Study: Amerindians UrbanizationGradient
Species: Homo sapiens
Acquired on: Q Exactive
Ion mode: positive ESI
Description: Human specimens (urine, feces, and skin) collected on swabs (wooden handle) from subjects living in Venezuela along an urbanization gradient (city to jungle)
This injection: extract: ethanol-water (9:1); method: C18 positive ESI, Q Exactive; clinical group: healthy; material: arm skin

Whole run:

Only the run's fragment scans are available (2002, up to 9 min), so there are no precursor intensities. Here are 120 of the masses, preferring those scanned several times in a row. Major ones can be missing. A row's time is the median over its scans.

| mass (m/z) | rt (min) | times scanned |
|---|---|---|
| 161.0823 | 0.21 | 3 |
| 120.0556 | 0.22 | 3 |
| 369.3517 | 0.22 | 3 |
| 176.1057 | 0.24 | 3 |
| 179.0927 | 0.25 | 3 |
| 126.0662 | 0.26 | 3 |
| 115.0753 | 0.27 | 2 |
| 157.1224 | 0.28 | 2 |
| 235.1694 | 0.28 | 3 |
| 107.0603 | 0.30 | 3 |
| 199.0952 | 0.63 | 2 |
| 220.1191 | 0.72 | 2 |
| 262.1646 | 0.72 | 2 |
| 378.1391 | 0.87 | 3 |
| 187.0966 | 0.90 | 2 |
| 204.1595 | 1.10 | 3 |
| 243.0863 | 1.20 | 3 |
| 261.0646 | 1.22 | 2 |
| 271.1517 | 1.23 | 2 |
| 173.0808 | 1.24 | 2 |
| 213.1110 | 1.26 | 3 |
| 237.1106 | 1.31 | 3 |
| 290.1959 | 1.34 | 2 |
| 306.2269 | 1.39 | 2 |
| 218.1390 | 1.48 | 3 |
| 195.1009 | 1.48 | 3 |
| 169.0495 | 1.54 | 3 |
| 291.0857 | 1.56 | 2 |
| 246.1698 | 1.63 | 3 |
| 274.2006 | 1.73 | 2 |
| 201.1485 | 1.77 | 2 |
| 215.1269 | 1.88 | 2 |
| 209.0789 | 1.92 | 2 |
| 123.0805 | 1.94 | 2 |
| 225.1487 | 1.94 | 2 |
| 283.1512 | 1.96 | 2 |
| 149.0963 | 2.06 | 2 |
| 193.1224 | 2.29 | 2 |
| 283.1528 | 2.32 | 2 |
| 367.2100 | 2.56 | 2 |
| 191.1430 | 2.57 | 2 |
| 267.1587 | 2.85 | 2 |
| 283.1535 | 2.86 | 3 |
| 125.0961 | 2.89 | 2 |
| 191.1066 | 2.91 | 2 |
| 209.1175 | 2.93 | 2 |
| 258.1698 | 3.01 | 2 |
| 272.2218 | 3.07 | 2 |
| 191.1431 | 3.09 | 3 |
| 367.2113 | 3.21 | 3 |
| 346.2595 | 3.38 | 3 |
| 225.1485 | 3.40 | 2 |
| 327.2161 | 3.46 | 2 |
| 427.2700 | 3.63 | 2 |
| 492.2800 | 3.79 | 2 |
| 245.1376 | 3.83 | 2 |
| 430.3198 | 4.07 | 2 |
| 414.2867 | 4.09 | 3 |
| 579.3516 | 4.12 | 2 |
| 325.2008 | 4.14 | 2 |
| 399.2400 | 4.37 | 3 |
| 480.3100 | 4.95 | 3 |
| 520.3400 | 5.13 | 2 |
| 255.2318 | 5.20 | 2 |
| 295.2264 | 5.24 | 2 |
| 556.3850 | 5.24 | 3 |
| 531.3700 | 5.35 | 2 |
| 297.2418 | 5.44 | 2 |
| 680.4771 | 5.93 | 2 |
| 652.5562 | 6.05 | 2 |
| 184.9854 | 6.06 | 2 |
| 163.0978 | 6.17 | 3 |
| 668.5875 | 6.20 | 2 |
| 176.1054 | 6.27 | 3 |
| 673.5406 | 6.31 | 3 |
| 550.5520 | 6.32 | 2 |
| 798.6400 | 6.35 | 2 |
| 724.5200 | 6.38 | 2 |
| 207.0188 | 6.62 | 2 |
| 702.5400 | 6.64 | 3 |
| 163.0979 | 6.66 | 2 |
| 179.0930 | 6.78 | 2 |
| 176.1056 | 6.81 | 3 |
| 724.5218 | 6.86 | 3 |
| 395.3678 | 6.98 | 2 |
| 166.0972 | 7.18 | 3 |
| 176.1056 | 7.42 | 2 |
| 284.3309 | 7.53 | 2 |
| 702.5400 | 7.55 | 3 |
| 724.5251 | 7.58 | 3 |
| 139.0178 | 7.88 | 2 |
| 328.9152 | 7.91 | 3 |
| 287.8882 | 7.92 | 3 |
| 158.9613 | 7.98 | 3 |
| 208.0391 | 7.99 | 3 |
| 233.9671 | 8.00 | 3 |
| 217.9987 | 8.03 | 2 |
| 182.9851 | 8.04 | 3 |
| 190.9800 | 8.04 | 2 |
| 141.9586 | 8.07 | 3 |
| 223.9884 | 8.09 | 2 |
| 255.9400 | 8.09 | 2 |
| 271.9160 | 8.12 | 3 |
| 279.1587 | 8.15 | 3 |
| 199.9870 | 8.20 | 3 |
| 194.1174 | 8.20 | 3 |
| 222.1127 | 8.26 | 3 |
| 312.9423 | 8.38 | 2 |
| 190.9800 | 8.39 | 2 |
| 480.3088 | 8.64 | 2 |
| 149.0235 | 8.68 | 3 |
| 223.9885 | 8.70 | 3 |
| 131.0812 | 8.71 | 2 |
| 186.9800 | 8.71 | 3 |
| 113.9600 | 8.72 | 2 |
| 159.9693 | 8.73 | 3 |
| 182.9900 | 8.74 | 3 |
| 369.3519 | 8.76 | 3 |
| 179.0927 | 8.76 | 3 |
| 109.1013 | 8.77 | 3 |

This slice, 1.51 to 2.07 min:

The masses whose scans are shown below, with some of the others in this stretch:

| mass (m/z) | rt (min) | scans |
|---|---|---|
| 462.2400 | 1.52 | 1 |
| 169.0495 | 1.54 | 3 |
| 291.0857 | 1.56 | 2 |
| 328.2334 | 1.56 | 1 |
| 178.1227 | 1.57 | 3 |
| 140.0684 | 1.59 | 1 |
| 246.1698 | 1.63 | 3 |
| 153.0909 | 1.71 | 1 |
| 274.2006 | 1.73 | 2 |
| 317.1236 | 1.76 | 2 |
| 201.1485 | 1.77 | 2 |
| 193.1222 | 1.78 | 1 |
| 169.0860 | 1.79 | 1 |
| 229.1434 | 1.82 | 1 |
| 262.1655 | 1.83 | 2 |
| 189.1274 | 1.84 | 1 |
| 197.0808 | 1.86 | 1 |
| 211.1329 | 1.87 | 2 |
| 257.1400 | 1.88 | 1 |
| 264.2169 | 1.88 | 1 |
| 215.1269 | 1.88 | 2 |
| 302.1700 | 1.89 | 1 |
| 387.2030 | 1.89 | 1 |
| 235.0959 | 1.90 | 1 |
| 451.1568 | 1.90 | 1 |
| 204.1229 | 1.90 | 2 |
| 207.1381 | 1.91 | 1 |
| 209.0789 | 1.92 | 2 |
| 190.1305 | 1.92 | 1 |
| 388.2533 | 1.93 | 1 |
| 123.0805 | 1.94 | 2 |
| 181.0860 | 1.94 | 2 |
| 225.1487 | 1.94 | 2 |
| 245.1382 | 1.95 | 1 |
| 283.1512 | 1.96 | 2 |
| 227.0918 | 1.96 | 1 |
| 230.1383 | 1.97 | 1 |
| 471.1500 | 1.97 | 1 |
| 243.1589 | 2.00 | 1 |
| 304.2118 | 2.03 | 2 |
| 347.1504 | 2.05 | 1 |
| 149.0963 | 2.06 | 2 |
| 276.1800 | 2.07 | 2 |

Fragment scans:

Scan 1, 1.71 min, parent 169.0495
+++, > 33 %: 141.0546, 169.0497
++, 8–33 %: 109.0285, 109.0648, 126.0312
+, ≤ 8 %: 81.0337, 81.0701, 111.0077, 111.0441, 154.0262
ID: Ion formula C8H9O4+; adduct and structure open. (p = 1.00).
Fragment ions:
81.0337 C5H5O+ (C3H4O3 lost)
81.0701 C6H9+ (C2O4 lost)
109.0285 C6H5O2+ (C2H4O2 lost)
111.0077 C5H3O3+ (C3H6O lost)
111.0441 C6H7O2+ (C2H2O2 lost)
126.0312 C6H6O3+•
141.0546 C7H9O3+ (CO lost)
169.0497 C8H9O4+ precursor

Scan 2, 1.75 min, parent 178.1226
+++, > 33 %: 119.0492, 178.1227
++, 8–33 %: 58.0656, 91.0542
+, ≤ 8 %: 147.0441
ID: Ion formula C11H16NO+; adduct and structure open. (p = 1.00).
Chance of each structure for C11H16NO [M]+:
(2-formylphenyl)methyl-trimethylazanium, C[N+](C)(C)Cc1ccccc1C=O, p=16%
trimethyl(phenacyl)azanium, C[N+](C)(C)CC(=O)c1ccccc1, p=9%
(3-formylphenyl)methyl-trimethylazanium, C[N+](C)(C)Cc1cccc(C=O)c1, p=6%
something else, p=69%
Fragment ions:
58.0656 C3H8N+
91.0542 C7H7+ (C4H9NO lost)
119.0492 C8H7O+ (C3H9N lost)
178.1227 C11H16NO+ precursor

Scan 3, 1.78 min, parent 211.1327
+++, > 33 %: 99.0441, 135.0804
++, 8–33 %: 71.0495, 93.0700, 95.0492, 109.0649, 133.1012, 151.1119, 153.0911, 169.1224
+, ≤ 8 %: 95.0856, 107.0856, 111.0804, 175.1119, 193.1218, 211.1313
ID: Ion formula C12H19O3+; adduct and structure open. (p = 1.00).
Fragment ions:
71.0495 C4H7O+
93.0700 C7H9+
95.0492 C6H7O+
95.0856 C7H11+
99.0441 C5H7O2+
107.0856 C8H11+
109.0649 C7H9O+
111.0804 C7H11O+
135.0804 C9H11O+ (C3H8O2 lost)
151.1119 C10H15O+ (C2H4O2 lost)
153.0911 C9H13O2+ (C3H6O lost)
169.1224 C10H17O2+ (C2H2O lost)
175.1119 C12H15O+ (2 H2O lost)
193.1218 C12H17O2+ (H2O lost)
211.1313 C12H19O3+ precursor

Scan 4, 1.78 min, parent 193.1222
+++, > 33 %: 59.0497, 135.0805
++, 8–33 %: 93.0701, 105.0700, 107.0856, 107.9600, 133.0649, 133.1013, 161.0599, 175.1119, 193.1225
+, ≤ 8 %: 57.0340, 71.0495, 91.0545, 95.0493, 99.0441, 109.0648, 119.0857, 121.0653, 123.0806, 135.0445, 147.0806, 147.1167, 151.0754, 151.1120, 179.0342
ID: Ion formula C12H17O2+; adduct and structure open. (p = 0.99).
Fragment ions:
57.0340 C3H5O+
59.0497 C3H7O+
71.0495 C4H7O+
91.0545 C7H7+
93.0701 C7H9+
95.0493 C6H7O+ (C6H10O lost)
99.0441 C5H7O2+ (C7H10 lost)
105.0700 C8H9+ (C4H8O2 lost)
107.0856 C8H11+ (C4H6O2 lost)
109.0648 C7H9O+ (C5H8O lost)
119.0857 C9H11+ (C3H6O2 lost)
121.0653 C8H9O+ (C4H8O lost)
133.0649 C9H9O+ (C3H8O lost)
135.0445 C8H7O2+ (C4H10 lost)
135.0805 C9H11O+ (C3H6O lost)
147.0806 C10H11O+ (C2H6O lost)
147.1167 C11H15+ (CH2O2 lost)
151.0754 C9H11O2+ (C3H6 lost)
151.1120 C10H15O+ (C2H2O lost)
175.1119 C12H15O+ (H2O lost)
193.1225 C12H17O2+ precursor

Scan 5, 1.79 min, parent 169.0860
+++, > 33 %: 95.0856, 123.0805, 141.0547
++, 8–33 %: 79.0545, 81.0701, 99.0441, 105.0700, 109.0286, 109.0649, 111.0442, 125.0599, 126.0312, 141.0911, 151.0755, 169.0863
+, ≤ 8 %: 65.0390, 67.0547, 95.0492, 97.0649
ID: Ion formula C9H13O3+; adduct and structure open. (p = 1.00).
Fragment ions:
65.0390 C5H5+
67.0547 C5H7+
79.0545 C6H7+ (C3H6O3 lost)
81.0701 C6H9+ (C3H4O3 lost)
95.0492 C6H7O+ (C3H6O2 lost)
95.0856 C7H11+ (C2H2O3 lost)
97.0649 C6H9O+ (C3H4O2 lost)
99.0441 C5H7O2+ (C4H6O lost)
105.0700 C8H9+ (CH2O2 + H2O lost)
109.0286 C6H5O2+ (C3H8O lost)
109.0649 C7H9O+ (C2H4O2 lost)
111.0442 C6H7O2+ (C3H6O lost)
125.0599 C7H9O2+ (C2H4O lost)
126.0312 C6H6O3+•
141.0547 C7H9O3+ (C2H4 lost)
141.0911 C8H13O2+ (CO lost)
151.0755 C9H11O2+ (H2O lost)
169.0863 C9H13O3+ precursor

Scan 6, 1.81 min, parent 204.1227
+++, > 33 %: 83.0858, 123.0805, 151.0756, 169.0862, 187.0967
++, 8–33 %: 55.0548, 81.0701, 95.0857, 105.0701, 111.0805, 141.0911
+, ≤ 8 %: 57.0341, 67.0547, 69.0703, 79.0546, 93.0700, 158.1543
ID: Ion formula C9H18NO4+; adduct and structure open. (p = 1.00).
Fragment ions:
55.0548 C4H7+
57.0341 C3H5O+
67.0547 C5H7+
69.0703 C5H9+
79.0546 C6H7+
81.0701 C6H9+
83.0858 C6H11+
93.0700 C7H9+
95.0857 C7H11+
105.0701 C8H9+
111.0805 C7H11O+ (C2H7NO3 lost)
141.0911 C8H13O2+ (CH5NO2 lost)
151.0756 C9H11O2+ (2 H2O + NH3 lost)
169.0862 C9H13O3+ (H2O + NH3 lost)
187.0967 C9H15O4+ (NH3 lost)

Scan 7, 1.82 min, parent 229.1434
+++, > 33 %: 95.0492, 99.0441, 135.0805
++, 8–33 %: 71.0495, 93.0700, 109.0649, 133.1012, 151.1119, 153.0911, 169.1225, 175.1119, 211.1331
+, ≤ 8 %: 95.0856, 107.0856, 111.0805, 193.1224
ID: Ion C12H21O4+, likely [M+H]+ of C12H20O4; structure open. (p = 0.97).
Fragment ions:
71.0495 C4H7O+
93.0700 C7H9+
95.0492 C6H7O+
95.0856 C7H11+
99.0441 C5H7O2+
107.0856 C8H11+
109.0649 C7H9O+
111.0805 C7H11O+
135.0805 C9H11O+
151.1119 C10H15O+ (C2H6O3 lost)
153.0911 C9H13O2+ (C3H8O2 lost)
169.1225 C10H17O2+ (C2H4O2 lost)
175.1119 C12H15O+ (3 H2O lost)
193.1224 C12H17O2+ (2 H2O lost)
211.1331 C12H19O3+ (H2O lost)

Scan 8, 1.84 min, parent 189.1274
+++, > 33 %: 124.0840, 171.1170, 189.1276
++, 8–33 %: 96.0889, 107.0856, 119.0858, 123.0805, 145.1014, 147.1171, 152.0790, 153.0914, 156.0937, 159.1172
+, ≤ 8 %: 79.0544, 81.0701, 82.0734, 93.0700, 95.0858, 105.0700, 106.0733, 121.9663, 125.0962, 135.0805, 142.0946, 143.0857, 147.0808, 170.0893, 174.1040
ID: Ion formula C13H17O+; adduct and structure open. (p = 0.99).
Fragment ions:
79.0544 C6H7+
81.0701 C6H9+
93.0700 C7H9+ (C6H8O lost)
95.0858 C7H11+ (C6H6O lost)
105.0700 C8H9+ (C5H8O lost)
107.0856 C8H11+ (C5H6O lost)
119.0858 C9H11+ (C4H6O lost)
135.0805 C9H11O+ (C4H6 lost)
143.0857 C11H11+ (C2H6O lost)
145.1014 C11H13+ (C2H4O lost)
147.0808 C10H11O+ (C3H6 lost)
147.1171 C11H15+ (C2H2O lost)
156.0937 C12H12+•
159.1172 C12H15+ (CH2O lost)
171.1170 C13H15+ (H2O lost)
189.1276 C13H17O+ precursor

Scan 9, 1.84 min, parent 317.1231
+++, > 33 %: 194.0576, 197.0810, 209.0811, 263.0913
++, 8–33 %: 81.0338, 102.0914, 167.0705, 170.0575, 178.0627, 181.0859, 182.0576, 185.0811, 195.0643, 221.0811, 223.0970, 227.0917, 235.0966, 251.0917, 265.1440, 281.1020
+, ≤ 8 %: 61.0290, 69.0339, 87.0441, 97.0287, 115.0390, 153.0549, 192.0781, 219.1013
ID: Ion C14H21O8+, likely [M+H]+ of C14H20O8; structure open. (p = 0.97).
Fragment ions:
61.0290 C2H5O2+
69.0339 C4H5O+
81.0338 C5H5O+
87.0441 C4H7O2+
97.0287 C5H5O2+
115.0390 C5H7O3+
153.0549 C8H9O3+
167.0705 C9H11O3+
170.0575 C8H10O4+•
178.0627 C10H10O3+•
181.0859 C10H13O3+
182.0576 C9H10O4+•
185.0811 C9H13O4+
194.0576 C10H10O4+•
197.0810 C10H13O4+
209.0811 C11H13O4+
219.1013 C13H15O3+
221.0811 C12H13O4+
223.0970 C12H15O4+ (C2H6O4 lost)
227.0917 C11H15O5+ (C3H6O3 lost)
235.0966 C13H15O4+
251.0917 C13H15O5+
263.0913 C14H15O5+ (3 H2O lost)
281.1020 C14H17O6+ (2 H2O lost)

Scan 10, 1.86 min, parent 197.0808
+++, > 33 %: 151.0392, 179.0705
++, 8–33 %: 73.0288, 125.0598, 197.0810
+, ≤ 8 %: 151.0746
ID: Ion formula C10H13O4+; adduct and structure open. (p = 1.00).
Fragment ions:
73.0288 C3H5O2+
125.0598 C7H9O2+ (C3H4O2 lost)
151.0392 C8H7O3+ (C2H6O lost)
151.0746 C9H11O2+ (CH2O2 lost)
179.0705 C10H11O3+ (H2O lost)
197.0810 C10H13O4+ precursor

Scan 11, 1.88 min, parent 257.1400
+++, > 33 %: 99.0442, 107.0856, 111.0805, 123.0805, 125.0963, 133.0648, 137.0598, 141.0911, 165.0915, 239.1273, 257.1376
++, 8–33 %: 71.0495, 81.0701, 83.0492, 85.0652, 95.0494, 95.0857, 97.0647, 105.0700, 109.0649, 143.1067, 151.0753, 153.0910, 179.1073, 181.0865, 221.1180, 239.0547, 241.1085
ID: Ion formula C13H21O5+; adduct and structure open. (p = 1.00).
Fragment ions:
71.0495 C4H7O+
81.0701 C6H9+
83.0492 C5H7O+
85.0652 C5H9O+
95.0494 C6H7O+
95.0857 C7H11+
97.0647 C6H9O+
99.0442 C5H7O2+
105.0700 C8H9+
107.0856 C8H11+
109.0649 C7H9O+
111.0805 C7H11O+
133.0648 C9H9O+
137.0598 C8H9O2+
141.0911 C8H13O2+
143.1067 C8H15O2+
151.0753 C9H11O2+
153.0910 C9H13O2+
165.0915 C10H13O2+ (C3H8O3 lost)
179.1073 C11H15O2+ (C2H6O3 lost)
181.0865 C10H13O3+ (C3H8O2 lost)
221.1180 C13H17O3+ (2 H2O lost)
239.1273 C13H19O4+ (H2O lost)
241.1085 C12H17O5+ (CH4 lost)
257.1376 C13H21O5+ precursor

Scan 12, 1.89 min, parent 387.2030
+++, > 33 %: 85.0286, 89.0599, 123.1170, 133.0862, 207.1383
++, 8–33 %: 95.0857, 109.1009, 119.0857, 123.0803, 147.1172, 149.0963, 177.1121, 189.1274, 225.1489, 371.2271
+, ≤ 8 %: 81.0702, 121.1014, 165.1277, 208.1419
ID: Ion C19H31O8+, likely [M+H]+ of C19H30O8; structure open. (p = 0.98).
Chance of each structure for C19H30O8 [M+H]+:
CC(=O)C=C(O)C1=C(C)CC(OC2OC(CO)C(O)C(O)C2O)CC1(C)C, p=13%
something else, p=87%
Fragment ions:
81.0702 C6H9+
85.0286 C4H5O2+
89.0599 C4H9O2+
95.0857 C7H11+
109.1009 C8H13+
119.0857 C9H11+
123.1170 C9H15+
147.1172 C11H15+
149.0963 C10H13O+
165.1277 C11H17O+
177.1121 C8H17O4+
189.1274 C13H17O+
207.1383 C13H19O2+
225.1489 C13H21O3+

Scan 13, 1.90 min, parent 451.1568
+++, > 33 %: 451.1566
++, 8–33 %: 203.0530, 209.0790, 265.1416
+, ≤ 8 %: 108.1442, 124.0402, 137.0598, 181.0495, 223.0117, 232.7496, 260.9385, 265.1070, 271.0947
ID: Best ion formula, uncertain: C20H28NaO10+. (p = 0.79).
Fragment ions:
137.0598 C8H9O2+
181.0495 C9H9O4+
203.0530 C6H12NaO6+
209.0790 C9H14NaO4+
265.1070 C14H17O5+
265.1416 C13H22NaO4+
271.0947 C14H16NaO4+
451.1566 C20H28NaO10+ precursor

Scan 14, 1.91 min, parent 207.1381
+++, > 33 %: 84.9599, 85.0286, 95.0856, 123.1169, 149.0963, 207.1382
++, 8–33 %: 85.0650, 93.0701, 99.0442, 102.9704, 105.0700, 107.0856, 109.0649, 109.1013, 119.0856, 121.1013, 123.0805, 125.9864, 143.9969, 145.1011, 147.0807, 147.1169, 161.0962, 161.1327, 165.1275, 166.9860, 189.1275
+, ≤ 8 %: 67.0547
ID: Ion formula C13H19O2+; adduct and structure open. (p = 1.00).
Fragment ions:
67.0547 C5H7+
85.0286 C4H5O2+
85.0650 C5H9O+
93.0701 C7H9+
95.0856 C7H11+
99.0442 C5H7O2+
105.0700 C8H9+
107.0856 C8H11+
109.0649 C7H9O+ (C6H10O lost)
109.1013 C8H13+ (C5H6O2 lost)
119.0856 C9H11+ (C4H8O2 lost)
123.1169 C9H15+ (C4H4O2 lost)
145.1011 C11H13+ (C2H6O2 lost)
147.0807 C10H11O+ (C3H8O lost)
147.1169 C11H15+ (C2H4O2 lost)
149.0963 C10H13O+ (C3H6O lost)
161.0962 C11H13O+ (C2H6O lost)
161.1327 C12H17+ (CH2O2 lost)
165.1275 C11H17O+ (C2H2O lost)
189.1275 C13H17O+ (H2O lost)
207.1382 C13H19O2+ precursor

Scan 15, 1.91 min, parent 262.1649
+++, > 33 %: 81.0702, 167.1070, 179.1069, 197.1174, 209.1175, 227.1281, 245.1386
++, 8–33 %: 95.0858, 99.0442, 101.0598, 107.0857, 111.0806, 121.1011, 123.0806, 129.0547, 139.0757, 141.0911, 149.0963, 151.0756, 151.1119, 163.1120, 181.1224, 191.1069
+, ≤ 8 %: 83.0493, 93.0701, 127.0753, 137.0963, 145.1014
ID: Ion C12H24NO5+, likely [M+NH4]+ of C12H20O5; structure open. (p = 1.00).
Fragment ions:
81.0702 C6H9+
83.0493 C5H7O+
93.0701 C7H9+
95.0858 C7H11+
99.0442 C5H7O2+
101.0598 C5H9O2+
107.0857 C8H11+
111.0806 C7H11O+
127.0753 C7H11O2+
129.0547 C6H9O3+
137.0963 C9H13O+
139.0757 C8H11O2+
141.0911 C8H13O2+
145.1014 C11H13+
149.0963 C10H13O+
151.0756 C9H11O2+
151.1119 C10H15O+
163.1120 C11H15O+
167.1070 C10H15O2+
179.1069 C11H15O2+
181.1224 C11H17O2+
191.1069 C12H15O2+
197.1174 C11H17O3+
209.1175 C12H17O3+ (2 H2O + NH3 lost)
227.1281 C12H19O4+ (H2O + NH3 lost)
245.1386 C12H21O5+ (NH3 lost)

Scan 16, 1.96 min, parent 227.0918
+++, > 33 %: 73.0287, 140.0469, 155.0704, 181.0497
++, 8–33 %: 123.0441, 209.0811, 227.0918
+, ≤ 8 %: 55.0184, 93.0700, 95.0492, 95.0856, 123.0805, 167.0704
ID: Ion C11H15O5+, likely [M+H]+ of C11H14O5; structure open. (p = 0.99).
Chance of each structure for C11H14O5 [M+H]+:
COc1cc(C(=O)CCO)cc(OC)c1O, p=44%
COc1cc(C(=O)CCO)cc(CO)c1O, p=3%
something else, p=53%
Fragment ions:
55.0184 C3H3O+
73.0287 C3H5O2+
93.0700 C7H9+
95.0492 C6H7O+
95.0856 C7H11+
123.0441 C7H7O2+
140.0469 C7H8O3+•
155.0704 C8H11O3+ (C3H4O2 lost)
167.0704 C9H11O3+ (C2H4O2 lost)
181.0497 C9H9O4+ (C2H6O lost)
209.0811 C11H13O4+ (H2O lost)
227.0918 C11H15O5+ precursor

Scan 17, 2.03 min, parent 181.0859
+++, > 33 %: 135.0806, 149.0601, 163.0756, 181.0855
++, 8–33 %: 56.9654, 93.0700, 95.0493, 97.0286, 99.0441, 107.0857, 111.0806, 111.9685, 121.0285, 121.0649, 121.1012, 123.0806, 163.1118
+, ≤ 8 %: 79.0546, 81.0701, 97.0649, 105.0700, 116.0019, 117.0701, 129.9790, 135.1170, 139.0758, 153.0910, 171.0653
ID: Ion formula C10H13O3+; adduct and structure open. (p = 1.00).
Fragment ions:
79.0546 C6H7+
81.0701 C6H9+
93.0700 C7H9+ (C3H4O3 lost)
95.0493 C6H7O+ (C4H6O2 lost)
97.0286 C5H5O2+ (C5H8O lost)
97.0649 C6H9O+ (C4H4O2 lost)
99.0441 C5H7O2+ (C5H6O lost)
105.0700 C8H9+ (C2H4O3 lost)
107.0857 C8H11+ (C2H2O3 lost)
111.0806 C7H11O+ (C3H2O2 lost)
117.0701 C9H9+ (CH2O2 + H2O lost)
121.0285 C7H5O2+ (C3H8O lost)
121.0649 C8H9O+ (C2H4O2 lost)
135.0806 C9H11O+ (CH2O2 lost)
139.0758 C8H11O2+ (C2H2O lost)
149.0601 C9H9O2+ (CH4O lost)
153.0910 C9H13O2+ (CO lost)
163.0756 C10H11O2+ (H2O lost)
181.0855 C10H13O3+ precursor

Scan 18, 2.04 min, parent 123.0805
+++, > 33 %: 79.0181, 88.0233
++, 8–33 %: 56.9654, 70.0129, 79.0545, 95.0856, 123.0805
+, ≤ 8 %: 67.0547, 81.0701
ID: Ion C8H11O+, likely [M+H]+ of C8H10O; structure open. (p = 0.98).
Fragment ions:
67.0547 C5H7+ (C3H4O lost)
79.0181 C5H3O+ (C3H8 lost)
79.0545 C6H7+ (C2H4O lost)
81.0701 C6H9+ (C2H2O lost)
95.0856 C7H11+ (CO lost)

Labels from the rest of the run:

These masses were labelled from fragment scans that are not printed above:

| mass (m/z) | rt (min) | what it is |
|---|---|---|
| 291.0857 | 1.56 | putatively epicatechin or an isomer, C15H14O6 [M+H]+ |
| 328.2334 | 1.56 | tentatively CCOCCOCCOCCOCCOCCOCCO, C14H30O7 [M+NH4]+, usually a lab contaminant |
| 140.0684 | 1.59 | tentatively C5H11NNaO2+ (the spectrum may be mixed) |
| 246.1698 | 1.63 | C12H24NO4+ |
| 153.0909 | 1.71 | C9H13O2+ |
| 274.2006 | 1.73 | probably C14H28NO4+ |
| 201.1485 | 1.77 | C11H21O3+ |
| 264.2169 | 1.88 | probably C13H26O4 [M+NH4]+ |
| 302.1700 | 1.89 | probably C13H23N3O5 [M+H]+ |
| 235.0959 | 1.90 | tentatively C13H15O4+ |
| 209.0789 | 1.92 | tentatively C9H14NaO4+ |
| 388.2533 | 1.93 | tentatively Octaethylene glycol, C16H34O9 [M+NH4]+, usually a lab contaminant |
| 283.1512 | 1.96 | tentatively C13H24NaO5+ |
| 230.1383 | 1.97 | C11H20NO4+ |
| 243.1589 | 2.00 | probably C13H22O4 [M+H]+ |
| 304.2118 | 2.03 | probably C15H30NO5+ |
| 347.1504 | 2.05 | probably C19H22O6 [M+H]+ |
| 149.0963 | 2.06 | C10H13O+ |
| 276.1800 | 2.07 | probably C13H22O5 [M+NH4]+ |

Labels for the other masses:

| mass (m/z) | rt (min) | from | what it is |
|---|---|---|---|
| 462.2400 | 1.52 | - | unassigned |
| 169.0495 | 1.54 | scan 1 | C8H9O4+ |
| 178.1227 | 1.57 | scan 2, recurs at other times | C11H16NO+ (perhaps background, or a peak's tail) |
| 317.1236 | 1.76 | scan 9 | probably C14H20O8 [M+H]+ |
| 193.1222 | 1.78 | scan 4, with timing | probably [M+H-2H2O]+ of the molecule that gives 229.1434 (C12H20O4) |
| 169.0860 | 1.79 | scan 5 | C9H13O3+ |
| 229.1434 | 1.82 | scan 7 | probably C12H20O4 [M+H]+ |
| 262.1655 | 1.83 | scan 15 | probably C12H20O5 [M+NH4]+ |
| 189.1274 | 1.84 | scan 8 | C13H17O+ |
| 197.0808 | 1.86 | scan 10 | C10H13O4+ |
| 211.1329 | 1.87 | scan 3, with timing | probably [M+H-H2O]+ of the molecule that gives 229.1434 (C12H20O4) |
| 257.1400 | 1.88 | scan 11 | C13H21O5+ |
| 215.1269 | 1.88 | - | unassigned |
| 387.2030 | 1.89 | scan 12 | probably C19H30O8 [M+H]+ |
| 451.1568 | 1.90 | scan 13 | tentatively C20H28NaO10+ |
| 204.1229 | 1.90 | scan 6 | C9H18NO4+ |
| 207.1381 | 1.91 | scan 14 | C13H19O2+ |
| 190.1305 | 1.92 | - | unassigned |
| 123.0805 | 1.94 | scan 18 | probably C8H10O [M+H]+ |
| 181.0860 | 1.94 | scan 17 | C10H13O3+ |
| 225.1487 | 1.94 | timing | probably [M+H-H2O]+ of the molecule that gives 243.1589 (C13H22O4) |
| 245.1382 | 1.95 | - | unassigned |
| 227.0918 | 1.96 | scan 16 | probably C11H14O5 [M+H]+ |
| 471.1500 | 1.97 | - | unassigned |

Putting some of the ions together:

- At 1.82 min, 3 masses probably come from one molecule, C12H20O4: 229.1434 [M+H]+, 211.1329 [M+H-H2O]+ and 193.1222 [M+H-2H2O]+.
- At 2.00 min, 2 masses probably come from one molecule, C13H22O4: 243.1589 [M+H]+ and 225.1487 [M+H-H2O]+.